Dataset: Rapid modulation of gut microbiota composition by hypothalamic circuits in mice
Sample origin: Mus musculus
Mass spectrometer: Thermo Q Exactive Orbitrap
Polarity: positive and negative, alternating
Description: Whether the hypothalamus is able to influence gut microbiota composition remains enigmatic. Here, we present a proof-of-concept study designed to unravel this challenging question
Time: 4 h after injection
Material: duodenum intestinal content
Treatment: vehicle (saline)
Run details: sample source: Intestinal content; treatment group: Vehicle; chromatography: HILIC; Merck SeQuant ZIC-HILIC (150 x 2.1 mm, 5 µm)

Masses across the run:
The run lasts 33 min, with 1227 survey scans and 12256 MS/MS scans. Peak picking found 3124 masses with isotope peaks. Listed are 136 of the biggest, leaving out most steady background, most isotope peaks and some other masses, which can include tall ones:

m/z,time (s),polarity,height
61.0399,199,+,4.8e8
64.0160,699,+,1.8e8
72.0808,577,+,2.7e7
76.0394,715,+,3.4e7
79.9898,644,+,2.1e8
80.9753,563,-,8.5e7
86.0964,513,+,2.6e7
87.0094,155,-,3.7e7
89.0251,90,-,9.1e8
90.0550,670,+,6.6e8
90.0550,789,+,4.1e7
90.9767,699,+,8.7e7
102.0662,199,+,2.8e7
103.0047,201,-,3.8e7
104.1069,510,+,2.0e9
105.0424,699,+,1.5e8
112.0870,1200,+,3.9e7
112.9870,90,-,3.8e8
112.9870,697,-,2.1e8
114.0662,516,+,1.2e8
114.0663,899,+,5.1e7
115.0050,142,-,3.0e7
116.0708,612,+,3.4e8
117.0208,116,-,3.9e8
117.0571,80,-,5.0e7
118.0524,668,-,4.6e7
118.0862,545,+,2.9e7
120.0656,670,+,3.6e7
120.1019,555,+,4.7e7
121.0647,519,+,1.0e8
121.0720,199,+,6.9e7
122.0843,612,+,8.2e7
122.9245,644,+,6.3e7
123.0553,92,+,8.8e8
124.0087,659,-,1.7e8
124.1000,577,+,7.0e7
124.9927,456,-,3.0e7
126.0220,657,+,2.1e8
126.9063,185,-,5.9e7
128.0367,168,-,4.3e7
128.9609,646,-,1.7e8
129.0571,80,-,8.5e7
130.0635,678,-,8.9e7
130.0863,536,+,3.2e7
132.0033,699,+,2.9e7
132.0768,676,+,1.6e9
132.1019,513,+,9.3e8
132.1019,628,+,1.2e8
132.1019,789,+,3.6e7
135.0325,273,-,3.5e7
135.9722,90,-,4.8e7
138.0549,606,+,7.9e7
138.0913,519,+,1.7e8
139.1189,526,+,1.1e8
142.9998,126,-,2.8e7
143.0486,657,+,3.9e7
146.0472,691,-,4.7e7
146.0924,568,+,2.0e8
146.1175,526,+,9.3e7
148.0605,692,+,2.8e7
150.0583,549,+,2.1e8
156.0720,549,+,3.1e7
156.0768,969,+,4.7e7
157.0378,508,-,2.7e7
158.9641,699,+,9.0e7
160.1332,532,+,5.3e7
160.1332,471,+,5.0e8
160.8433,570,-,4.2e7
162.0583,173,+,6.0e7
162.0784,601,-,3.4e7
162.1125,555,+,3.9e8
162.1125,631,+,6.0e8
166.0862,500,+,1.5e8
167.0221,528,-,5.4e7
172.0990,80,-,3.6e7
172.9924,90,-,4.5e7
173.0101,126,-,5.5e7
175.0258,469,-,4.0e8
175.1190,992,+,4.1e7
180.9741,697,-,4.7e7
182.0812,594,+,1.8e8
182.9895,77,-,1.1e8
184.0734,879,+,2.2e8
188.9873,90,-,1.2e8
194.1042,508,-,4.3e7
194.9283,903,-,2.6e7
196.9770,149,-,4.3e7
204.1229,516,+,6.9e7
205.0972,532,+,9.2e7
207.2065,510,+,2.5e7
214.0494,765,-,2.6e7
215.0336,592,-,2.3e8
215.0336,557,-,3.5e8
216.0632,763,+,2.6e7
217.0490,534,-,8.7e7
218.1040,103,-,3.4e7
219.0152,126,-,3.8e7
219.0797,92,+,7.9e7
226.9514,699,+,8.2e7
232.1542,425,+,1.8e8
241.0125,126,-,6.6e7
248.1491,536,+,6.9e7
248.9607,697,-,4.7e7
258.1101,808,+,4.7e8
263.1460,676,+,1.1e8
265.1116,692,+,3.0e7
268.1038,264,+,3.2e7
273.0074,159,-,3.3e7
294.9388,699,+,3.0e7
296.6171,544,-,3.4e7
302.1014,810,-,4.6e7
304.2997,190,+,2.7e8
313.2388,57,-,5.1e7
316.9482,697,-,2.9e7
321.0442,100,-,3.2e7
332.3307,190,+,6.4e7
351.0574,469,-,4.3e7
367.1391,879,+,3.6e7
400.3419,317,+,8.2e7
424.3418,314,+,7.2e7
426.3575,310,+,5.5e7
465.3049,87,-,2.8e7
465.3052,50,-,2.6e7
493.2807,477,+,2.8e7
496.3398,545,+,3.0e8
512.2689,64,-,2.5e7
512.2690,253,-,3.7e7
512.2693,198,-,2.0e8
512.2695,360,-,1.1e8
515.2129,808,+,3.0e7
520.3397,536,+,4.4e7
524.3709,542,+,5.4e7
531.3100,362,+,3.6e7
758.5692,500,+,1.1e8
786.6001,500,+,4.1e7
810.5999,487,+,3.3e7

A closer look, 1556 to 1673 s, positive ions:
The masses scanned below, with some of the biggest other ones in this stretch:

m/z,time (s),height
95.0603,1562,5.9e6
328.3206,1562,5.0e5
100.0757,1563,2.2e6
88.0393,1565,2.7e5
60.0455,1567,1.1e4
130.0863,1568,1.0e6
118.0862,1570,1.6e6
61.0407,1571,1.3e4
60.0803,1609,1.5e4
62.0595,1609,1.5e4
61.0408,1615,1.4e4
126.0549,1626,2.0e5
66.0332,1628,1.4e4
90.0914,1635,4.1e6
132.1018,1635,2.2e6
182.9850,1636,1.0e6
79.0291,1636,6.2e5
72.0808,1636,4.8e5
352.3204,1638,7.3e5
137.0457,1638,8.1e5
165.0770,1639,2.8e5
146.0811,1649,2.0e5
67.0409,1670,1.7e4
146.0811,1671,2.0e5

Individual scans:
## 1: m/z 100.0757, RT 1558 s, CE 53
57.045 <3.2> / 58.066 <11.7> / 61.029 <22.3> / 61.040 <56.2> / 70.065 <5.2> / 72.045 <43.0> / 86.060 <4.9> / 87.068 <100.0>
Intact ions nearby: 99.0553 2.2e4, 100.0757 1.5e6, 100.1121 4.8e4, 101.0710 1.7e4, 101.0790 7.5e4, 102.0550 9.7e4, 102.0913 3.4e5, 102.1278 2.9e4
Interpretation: Ion formula C5H10NO+; adduct and structure open. (p = 0.90).
Assigned peaks:
  58.066 C3H8N+ loss of C2H2O
  70.065 C4H8N+ loss of CH2O
  72.045 C3H6NO+ loss of C2H4
  86.060 C4H8NO+ loss of CH2

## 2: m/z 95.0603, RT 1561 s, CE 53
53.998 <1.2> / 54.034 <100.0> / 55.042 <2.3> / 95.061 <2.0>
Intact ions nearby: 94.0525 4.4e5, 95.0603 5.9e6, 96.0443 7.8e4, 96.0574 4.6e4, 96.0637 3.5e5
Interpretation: Ion formula C5H7N2+; adduct and structure open. (p = 1.00).
Assigned peaks:
  54.034 C3H4N+ loss of C2H3N
  95.061 C5H7N2+ (precursor)

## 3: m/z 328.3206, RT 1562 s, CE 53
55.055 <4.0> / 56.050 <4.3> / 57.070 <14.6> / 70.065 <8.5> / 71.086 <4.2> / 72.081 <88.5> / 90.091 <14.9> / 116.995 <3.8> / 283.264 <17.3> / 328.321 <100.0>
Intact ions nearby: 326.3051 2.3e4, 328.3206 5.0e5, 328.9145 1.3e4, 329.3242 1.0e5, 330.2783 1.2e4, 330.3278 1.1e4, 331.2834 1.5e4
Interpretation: Likely formula C20H41NO2 ([M+H]+, ion C20H42NO2+). (p = 0.98). Likely class: Fatty Acyls.
Possible structures for C20H41NO2 [M+H]+ (probability):
  2-(dimethylamino)ethyl hexadecanoate, CCCCCCCCCCCCCCCC(=O)OCCN(C)C 16%
  1-(dimethylamino)ethyl hexadecanoate, CCCCCCCCCCCCCCCC(=O)OC(C)N(C)C 9%
  not listed 75%
Assigned peaks:
  55.055 C4H7+
  56.050 C3H6N+
  57.070 C4H9+
  70.065 C4H8N+
  71.086 C5H11+
  72.081 C4H10N+
  90.091 C4H12NO+
  283.264 C18H35O2+ loss of C2H7N
  328.321 C20H42NO2+ (precursor)

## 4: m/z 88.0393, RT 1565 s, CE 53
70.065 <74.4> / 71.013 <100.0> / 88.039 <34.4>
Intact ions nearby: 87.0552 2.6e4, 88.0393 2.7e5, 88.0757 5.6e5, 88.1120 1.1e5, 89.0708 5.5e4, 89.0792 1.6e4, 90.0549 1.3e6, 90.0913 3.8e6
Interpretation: Ion formula C3H6NO2+; adduct and structure open. (p = 0.99).
Assigned peaks:
  71.013 C3H3O2+ loss of NH3
  88.039 C3H6NO2+ (precursor)

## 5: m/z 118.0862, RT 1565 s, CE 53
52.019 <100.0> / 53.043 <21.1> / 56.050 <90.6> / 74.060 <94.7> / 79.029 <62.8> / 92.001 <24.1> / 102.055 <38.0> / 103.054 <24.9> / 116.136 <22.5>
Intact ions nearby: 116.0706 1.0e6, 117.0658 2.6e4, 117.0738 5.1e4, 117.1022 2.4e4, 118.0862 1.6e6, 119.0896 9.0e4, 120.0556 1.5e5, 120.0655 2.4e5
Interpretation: Ion formula C5H12NO2+; adduct and structure open. (p = 0.99).
Assigned peaks:
  52.019 C3H2N+
  56.050 C3H6N+ loss of C2H6O2
  74.060 C3H8NO+ loss of C2H4O
  102.055 C4H8NO2+ loss of CH4

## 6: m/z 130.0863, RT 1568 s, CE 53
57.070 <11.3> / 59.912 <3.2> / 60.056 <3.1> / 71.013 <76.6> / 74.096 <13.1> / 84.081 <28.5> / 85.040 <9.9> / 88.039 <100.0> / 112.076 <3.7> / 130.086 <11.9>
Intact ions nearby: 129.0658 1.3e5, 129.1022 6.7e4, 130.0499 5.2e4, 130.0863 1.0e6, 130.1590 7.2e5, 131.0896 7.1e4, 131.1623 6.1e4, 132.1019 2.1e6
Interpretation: Likely formula C6H11NO2 ([M+H]+, ion C6H12NO2+). (p = 0.95).
Possible structures for C6H11NO2 [M+H]+ (probability):
  CC(C)NC(=O)C=CO (in silico) 9%
  3-propoxyprop-2-enamide, CCCOC=CC(N)=O 3%
  3-hydroxy-N-propylprop-2-enamide, CCCNC(=O)C=CO 3%
  not listed 85%
Assigned peaks:
  57.070 C4H9+ loss of C2H3NO2
  71.013 C3H3O2+ loss of C3H9N
  74.096 C4H12N+ loss of C2O2
  84.081 C5H10N+ loss of CH2O2
  88.039 C3H6NO2+ loss of C3H6
  130.086 C6H12NO2+ (precursor)

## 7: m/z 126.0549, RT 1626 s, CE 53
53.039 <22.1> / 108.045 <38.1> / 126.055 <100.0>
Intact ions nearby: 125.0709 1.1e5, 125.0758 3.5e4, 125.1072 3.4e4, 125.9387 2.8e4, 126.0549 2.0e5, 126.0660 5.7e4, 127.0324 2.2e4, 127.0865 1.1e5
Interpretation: Ion formula C6H8NO2+; adduct and structure open. A better scan would help confirm this. (p = 0.96).
Possible structures for C6H7NO2 [M+H]+ (probability):
  aminohydroquinone, Nc1cc(O)ccc1O 10%
  4-Aminocatechol, Nc1ccc(O)c(O)c1 9%
  not listed 81%
Assigned peaks:
  53.039 C4H5+ loss of C2H3NO2
  108.045 C6H6NO+ loss of H2O
  126.055 C6H8NO2+ (precursor)

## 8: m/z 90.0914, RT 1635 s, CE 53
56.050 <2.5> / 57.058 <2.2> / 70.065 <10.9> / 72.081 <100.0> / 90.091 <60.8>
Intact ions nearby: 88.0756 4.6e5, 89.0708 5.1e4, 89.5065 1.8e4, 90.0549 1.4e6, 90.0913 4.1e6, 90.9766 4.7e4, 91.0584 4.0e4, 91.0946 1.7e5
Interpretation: [M+H]+ of C4H11NO, probably Dimethylethanolamine, CN(C)CCO. (p = 0.77). Likely class: Organonitrogen compounds.
Possible structures for C4H11NO [M+H]+ (probability):
  Dimethylethanolamine, CN(C)CCO 77%
  not listed 23%
Assigned peaks:
  72.081 C4H10N+ loss of H2O
  90.091 C4H12NO+ (precursor)

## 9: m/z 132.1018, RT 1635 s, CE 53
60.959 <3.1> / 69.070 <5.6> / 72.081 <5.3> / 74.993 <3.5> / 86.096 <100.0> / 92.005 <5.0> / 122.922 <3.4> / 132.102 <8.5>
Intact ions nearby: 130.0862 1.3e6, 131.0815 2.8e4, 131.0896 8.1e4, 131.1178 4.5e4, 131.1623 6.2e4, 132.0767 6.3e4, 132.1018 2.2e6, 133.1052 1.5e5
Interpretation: Tentatively Leucine, CC(C)CC(N)C(=O)O or a related isomer (C6H13NO2, [M+H]+). (p = 0.54). Likely class: Carboxylic acids and derivatives.
Possible structures for C6H13NO2 [M+H]+ (probability):
  Leucine, CC(C)CC(N)C(=O)O 27%
  Isoleucine, CCC(C)C(N)C(=O)O 9%
  not listed 64%
Assigned peaks:
  69.070 C5H9+ loss of CH5NO2
  72.081 C4H10N+ loss of C2H4O2
  86.096 C5H12N+ loss of CH2O2
  132.102 C6H14NO2+ (precursor)

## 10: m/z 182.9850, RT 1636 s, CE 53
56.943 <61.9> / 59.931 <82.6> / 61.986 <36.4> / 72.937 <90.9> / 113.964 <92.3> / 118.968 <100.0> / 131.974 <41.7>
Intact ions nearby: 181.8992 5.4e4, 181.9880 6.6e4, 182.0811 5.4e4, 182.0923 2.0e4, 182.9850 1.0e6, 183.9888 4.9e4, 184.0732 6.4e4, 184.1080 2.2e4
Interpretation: Likely inorganic or metal-containing ion. (p = 0.80)

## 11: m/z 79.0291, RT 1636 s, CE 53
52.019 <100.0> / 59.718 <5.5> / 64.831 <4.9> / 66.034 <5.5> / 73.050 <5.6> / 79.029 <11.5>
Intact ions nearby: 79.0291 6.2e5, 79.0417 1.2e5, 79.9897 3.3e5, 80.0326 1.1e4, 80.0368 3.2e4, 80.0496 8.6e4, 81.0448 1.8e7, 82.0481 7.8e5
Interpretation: Likely formula C4H2N2 ([M+H]+, ion C4H3N2+). (p = 0.87).
Possible structures for C4H2N2 [M+H]+ (probability):
  fumaronitrile, N#CC=CC#N 14%
  2,6-diazabicyclo[2.2.0]hexa-1(6),2,4-triene, c1nc2ncc1-2 4%
  not listed 82%
Assigned peaks:
  52.019 C3H2N+ loss of HCN
  79.029 C4H3N2+ (precursor)

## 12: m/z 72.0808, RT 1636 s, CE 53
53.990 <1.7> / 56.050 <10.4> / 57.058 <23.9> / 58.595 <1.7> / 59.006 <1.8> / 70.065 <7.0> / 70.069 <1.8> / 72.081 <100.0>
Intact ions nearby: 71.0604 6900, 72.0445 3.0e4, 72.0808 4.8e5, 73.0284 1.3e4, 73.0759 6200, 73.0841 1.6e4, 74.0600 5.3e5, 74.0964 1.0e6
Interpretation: Ion formula C4H10N+; adduct and structure open. May be an in-source fragment. (p = 1.00).
Assigned peaks:
  56.050 C3H6N+ loss of CH4
  72.081 C4H10N+ (precursor)

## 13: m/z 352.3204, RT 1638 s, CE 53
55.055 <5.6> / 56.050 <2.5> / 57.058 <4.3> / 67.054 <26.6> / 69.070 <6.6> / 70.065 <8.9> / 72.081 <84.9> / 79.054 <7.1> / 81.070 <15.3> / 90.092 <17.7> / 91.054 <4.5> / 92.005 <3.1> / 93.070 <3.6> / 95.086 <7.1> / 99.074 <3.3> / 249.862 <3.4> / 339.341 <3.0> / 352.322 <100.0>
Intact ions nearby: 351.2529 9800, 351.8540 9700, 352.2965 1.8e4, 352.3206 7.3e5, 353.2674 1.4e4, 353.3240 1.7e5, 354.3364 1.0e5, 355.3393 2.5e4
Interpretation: Tentatively 2-(dimethylamino)ethyl (9Z,12Z)-octadeca-9,12-dienoate, CCCCCC=CCC=CCCCCCCCC(=O)OCCN(C)C or a related isomer (C22H41NO2, [M+H]+). (p = 0.55). Likely class: Fatty Acyls.
Assigned peaks:
  55.055 C4H7+
  67.054 C5H7+
  69.070 C5H9+
  70.065 C4H8N+
  72.081 C4H10N+
  79.054 C6H7+
  81.070 C6H9+
  90.092 C4H12NO+
  91.054 C7H7+
  93.070 C7H9+
  95.086 C7H11+
  352.322 C22H42NO2+ (precursor)

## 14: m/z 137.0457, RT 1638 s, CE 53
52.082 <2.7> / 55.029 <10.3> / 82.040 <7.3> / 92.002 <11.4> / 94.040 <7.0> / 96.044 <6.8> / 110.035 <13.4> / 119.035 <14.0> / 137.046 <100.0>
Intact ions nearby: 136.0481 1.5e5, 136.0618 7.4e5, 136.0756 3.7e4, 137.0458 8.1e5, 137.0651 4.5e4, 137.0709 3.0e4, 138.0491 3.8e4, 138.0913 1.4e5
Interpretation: [M+H]+ of C5H4N4O, probably Hypoxanthine, Oc1ncnc2nc[nH]c12. (p = 0.79). Likely class: Imidazopyrimidines.
Possible structures for C5H4N4O [M+H]+ (probability):
  Hypoxanthine, Oc1ncnc2nc[nH]c12 79%
  Allopurinol, Oc1ncnc2n[nH]cc12 5%
  not listed 16%
Assigned peaks:
  55.029 C2H3N2+ loss of C3H2N2O
  82.040 C3H4N3+ loss of C2HNO
  94.040 C4H4N3+ loss of HNCO
  110.035 C4H4N3O+ loss of HCN
  119.035 C5H3N4+ loss of H2O
  137.046 C5H5N4O+ (precursor)

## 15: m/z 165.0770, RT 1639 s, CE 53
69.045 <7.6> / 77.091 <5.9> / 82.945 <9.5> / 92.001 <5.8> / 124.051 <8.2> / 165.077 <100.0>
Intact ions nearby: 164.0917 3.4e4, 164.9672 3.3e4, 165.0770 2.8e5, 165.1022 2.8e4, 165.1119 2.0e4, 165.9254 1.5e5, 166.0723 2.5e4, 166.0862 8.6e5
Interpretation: Ion formula C7H9N4O+; adduct and structure open. A better scan would help confirm this. (p = 0.95).
Assigned peaks:
  69.045 C3H5N2+ loss of C4H4N2O
  92.001 C4N2O+•
  124.051 C5H6N3O+ loss of C2H3N
  165.077 C7H9N4O+ (precursor)

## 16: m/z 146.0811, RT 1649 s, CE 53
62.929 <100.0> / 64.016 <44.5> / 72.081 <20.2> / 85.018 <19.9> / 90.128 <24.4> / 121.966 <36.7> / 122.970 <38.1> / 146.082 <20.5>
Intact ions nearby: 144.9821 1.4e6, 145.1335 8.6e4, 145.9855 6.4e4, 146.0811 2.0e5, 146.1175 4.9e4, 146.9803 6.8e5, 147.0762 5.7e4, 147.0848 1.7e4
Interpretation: Likely formula C6H11NO3 ([M+H]+, ion C6H12NO3+). Some main peaks are unassigned, so the spectrum may be mixed.

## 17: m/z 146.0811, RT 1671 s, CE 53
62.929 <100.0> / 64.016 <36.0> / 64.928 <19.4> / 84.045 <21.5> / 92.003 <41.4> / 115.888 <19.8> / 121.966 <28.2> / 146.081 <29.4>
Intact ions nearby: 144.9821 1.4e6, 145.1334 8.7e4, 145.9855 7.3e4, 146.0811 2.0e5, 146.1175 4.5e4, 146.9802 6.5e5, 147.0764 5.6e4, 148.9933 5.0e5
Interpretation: Ion formula C6H12NO3+; adduct and structure open. This ion alone may not settle the call. Some main peaks are unassigned, so the spectrum may be mixed.

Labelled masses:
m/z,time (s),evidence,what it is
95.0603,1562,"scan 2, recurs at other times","C5H7N2+ (perhaps background, or a peak's tail)"
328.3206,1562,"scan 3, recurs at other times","probably C20H41NO2 [M+H]+ (perhaps background, or a peak's tail)"
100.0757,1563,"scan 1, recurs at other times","C5H10NO+ (perhaps background, or a peak's tail)"
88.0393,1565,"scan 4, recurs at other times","C3H6NO2+ (perhaps background, or a peak's tail)"
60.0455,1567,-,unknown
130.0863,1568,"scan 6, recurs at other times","probably C6H11NO2 [M+H]+ (perhaps background, or a peak's tail)"
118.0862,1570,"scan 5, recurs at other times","C5H12NO2+ (perhaps background, or a peak's tail)"
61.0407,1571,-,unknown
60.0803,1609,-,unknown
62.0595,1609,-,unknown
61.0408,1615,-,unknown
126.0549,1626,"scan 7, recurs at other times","probably C6H8NO2+ (perhaps background, or a peak's tail)"
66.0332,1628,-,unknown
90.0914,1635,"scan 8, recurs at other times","likely Dimethylethanolamine, C4H11NO [M+H]+ (perhaps background, or a peak's tail)"
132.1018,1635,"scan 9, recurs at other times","tentatively Leucine or an isomer, C6H13NO2 [M+H]+ (perhaps background, or a peak's tail)"
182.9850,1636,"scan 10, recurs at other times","probably an inorganic or metal-containing ion (perhaps background, or a peak's tail)"
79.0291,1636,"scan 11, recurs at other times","probably C4H2N2 [M+H]+ (perhaps background, or a peak's tail)"
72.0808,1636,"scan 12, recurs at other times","C4H10N+ (perhaps background, or a peak's tail)"
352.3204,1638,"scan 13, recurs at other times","tentatively 2-(dimethylamino)ethyl (9Z,12Z)-octadeca-9,12-dienoate or an isomer, C22H41NO2 [M+H]+ (perhaps background, or a peak's tail)"
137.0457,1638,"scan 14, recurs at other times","likely Hypoxanthine, C5H4N4O [M+H]+ (perhaps background, or a peak's tail)"
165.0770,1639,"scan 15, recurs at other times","probably C7H9N4O+ (perhaps background, or a peak's tail)"
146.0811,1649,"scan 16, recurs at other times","probably C6H11NO3 [M+H]+ (the spectrum may be mixed) (perhaps background, or a peak's tail)"
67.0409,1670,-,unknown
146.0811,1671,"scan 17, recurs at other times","probably C6H12NO3+ (the spectrum may be mixed) (perhaps background, or a peak's tail)"